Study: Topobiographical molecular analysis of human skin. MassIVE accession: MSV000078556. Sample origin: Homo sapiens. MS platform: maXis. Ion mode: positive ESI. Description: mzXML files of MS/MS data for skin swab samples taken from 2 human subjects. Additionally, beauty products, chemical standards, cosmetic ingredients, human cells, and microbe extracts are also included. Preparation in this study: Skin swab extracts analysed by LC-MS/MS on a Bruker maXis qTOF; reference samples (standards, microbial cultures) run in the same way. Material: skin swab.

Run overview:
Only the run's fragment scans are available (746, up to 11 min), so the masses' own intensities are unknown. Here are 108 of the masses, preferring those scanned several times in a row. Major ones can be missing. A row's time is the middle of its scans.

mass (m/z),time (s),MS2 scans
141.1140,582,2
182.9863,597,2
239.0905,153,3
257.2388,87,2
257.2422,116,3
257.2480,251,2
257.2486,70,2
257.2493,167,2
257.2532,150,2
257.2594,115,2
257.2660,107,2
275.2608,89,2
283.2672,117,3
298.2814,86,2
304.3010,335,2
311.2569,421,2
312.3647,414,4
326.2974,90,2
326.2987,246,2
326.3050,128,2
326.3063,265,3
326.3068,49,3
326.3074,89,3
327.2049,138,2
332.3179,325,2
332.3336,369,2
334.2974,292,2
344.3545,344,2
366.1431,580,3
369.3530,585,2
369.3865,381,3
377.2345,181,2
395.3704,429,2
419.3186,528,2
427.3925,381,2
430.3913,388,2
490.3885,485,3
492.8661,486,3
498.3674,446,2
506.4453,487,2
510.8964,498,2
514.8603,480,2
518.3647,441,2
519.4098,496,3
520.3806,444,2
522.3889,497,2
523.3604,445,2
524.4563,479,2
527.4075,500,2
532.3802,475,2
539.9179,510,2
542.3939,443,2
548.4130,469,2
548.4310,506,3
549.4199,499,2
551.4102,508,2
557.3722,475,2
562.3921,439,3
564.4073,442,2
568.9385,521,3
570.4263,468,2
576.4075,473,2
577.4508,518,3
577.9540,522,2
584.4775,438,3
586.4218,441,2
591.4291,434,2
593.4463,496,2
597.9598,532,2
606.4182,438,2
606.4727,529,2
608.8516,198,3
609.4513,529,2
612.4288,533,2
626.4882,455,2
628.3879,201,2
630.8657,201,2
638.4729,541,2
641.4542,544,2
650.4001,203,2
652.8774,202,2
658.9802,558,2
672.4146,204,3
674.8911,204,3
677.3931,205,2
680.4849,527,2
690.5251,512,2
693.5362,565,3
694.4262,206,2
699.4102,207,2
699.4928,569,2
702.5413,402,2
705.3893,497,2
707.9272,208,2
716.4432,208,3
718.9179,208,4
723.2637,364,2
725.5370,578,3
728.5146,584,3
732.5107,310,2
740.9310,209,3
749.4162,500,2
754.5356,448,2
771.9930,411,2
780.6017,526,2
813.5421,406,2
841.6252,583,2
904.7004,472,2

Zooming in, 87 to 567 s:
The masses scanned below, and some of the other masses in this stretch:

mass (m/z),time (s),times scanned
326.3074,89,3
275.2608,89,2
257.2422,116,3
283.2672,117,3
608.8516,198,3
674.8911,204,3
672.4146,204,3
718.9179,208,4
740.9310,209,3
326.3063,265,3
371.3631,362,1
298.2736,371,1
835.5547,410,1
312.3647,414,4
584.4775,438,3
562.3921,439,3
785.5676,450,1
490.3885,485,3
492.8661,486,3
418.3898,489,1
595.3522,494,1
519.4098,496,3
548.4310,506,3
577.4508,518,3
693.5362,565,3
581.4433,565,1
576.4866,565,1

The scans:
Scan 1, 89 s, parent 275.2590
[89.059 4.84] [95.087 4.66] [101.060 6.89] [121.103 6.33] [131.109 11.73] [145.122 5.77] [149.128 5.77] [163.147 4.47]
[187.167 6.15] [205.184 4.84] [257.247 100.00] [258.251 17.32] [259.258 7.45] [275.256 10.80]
Precursor loses H2O to 257.247. C16H35O3+; most likely C16H34O3 as [M+H]+. No structure assigned. This scan alone may not settle the call.

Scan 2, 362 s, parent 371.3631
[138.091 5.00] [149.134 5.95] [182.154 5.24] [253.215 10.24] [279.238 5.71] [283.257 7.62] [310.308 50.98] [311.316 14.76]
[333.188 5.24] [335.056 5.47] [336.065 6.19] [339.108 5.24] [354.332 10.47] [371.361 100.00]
Fragment formulas: 354.332 C22H44NO2+, 310.308 C20H40NO+, 182.154 C11H20NO+. Ion formula probably C22H47N2O2+.

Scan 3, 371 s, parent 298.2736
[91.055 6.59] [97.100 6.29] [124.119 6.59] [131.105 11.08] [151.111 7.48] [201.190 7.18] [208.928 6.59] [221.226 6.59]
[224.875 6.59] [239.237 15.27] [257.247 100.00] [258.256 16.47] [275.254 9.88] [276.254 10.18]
Peaks explained: 257.247 C16H33O2+, 239.237 C16H31O+, 131.105 C7H15O2+. Ion formula probably C18H36NO2+.

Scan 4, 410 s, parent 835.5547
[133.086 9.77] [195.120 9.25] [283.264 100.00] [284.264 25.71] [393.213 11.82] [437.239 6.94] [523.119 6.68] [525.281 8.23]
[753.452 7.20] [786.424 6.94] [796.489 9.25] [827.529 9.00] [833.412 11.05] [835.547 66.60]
Ion formula probably C42H79N2O14+.

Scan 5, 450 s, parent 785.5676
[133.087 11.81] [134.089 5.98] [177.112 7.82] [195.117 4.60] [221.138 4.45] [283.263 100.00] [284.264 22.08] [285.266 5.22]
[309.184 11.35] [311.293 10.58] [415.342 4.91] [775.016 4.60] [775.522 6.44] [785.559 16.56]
[M+H]+ of C40H80O14; a weak lead is CCCCCCCCCCCCCCCC(=O)OCCOCCOCCOCCOCCOCCOCCOCCOCCOCCOCCOCCO or something close to it. This scan alone may not settle the call.

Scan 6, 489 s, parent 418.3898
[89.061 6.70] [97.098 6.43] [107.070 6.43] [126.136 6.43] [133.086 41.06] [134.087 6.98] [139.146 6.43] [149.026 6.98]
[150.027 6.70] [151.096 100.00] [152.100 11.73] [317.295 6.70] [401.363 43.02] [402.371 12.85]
Precursor loses NH3 to 401.363. Peaks explained: 401.363 C24H49O4+, 151.096 C6H15O4+. [M+NH4]+ of C24H48O4; a weak lead is 2-[2-[2-[(Z)-octadec-9-enoxy]ethoxy]ethoxy]ethanol, CCCCCCCCC=CCCCCCCCCOCCOCCOCCO or something close to it. Class: Organooxygen compounds.

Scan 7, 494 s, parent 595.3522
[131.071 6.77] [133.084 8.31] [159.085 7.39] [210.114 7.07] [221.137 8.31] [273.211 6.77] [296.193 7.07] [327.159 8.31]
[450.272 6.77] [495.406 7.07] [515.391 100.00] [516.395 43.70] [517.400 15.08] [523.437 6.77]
Ion formula probably C27H56NaO10S+. This ion alone may not settle the call.

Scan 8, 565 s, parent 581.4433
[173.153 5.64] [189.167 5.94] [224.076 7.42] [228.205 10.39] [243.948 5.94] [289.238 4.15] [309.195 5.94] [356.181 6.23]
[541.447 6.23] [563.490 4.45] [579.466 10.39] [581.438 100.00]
The ion is C32H62NaO7+. This ion alone may not settle the call.

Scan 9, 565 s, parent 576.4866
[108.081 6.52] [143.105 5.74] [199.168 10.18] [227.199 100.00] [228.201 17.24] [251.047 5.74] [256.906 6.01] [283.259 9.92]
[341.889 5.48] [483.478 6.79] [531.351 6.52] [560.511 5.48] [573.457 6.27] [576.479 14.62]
Peaks explained: 227.199 C14H27O2+, 199.168 C12H23O2+. [M+NH4]+ of C32H62O7; a weak lead is CCCCCCCCCCCC(=O)OCCOCCOCCOCCOC(=O)CCCCCCCCCCC or something close to it. Class: Glycerolipids.

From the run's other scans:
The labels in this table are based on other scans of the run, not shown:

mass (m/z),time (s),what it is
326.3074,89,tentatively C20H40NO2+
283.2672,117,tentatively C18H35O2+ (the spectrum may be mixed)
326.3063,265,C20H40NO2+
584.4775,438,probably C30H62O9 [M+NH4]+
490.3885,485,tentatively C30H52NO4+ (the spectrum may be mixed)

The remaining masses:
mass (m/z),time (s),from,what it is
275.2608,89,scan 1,probably C16H34O3 [M+H]+
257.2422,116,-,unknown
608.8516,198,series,"likely a PEG-type polymer or detergent, in a series 44.026 Da apart in neutral mass"
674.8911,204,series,"likely a PEG-type polymer or detergent, in a series 44.026 Da apart in neutral mass"
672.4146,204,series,"likely a PEG-type polymer or detergent, in a series 44.026 Da apart in neutral mass"
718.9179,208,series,"likely a PEG-type polymer or detergent, in a series 44.026 Da apart in neutral mass"
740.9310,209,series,"likely a PEG-type polymer or detergent, in a series 44.026 Da apart in neutral mass"
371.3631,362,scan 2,tentatively C22H47N2O2+
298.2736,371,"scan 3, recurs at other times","tentatively C18H36NO2+ (perhaps background, or a peak's tail)"
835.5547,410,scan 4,tentatively C42H79N2O14+
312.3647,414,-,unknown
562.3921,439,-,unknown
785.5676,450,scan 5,"tentatively CCCCCCCCCCCCCCCC(=O)OCCOCCOCCOCCOCCOCCOCCOCCOCCOCCOCCOCCO or an isomer, C40H80O14 [M+H]+, usually a lab contaminant"
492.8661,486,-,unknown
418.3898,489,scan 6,"tentatively 2-[2-[2-[(Z)-octadec-9-enoxy]ethoxy]ethoxy]ethanol or an isomer, C24H48O4 [M+NH4]+, usually a lab contaminant"
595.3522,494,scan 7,tentatively C27H56NaO10S+
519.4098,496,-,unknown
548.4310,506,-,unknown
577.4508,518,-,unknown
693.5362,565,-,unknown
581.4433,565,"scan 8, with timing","probably [M+Na]+ of the molecule that gives 576.4866 (C32H62O7), usually a lab contaminant"
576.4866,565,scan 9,"tentatively CCCCCCCCCCCC(=O)OCCOCCOCCOCCOC(=O)CCCCCCCCCCC or an isomer, C32H62O7 [M+NH4]+, usually a lab contaminant"

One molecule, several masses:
- At 565 s, 2 masses probably come from one molecule, tentatively CCCCCCCCCCCC(=O)OCCOCCOCCOCCOC(=O)CCCCCCCCCCC or an isomer (C32H62O7), usually a lab contaminant: 576.4866 [M+NH4]+ and 581.4433 [M+Na]+.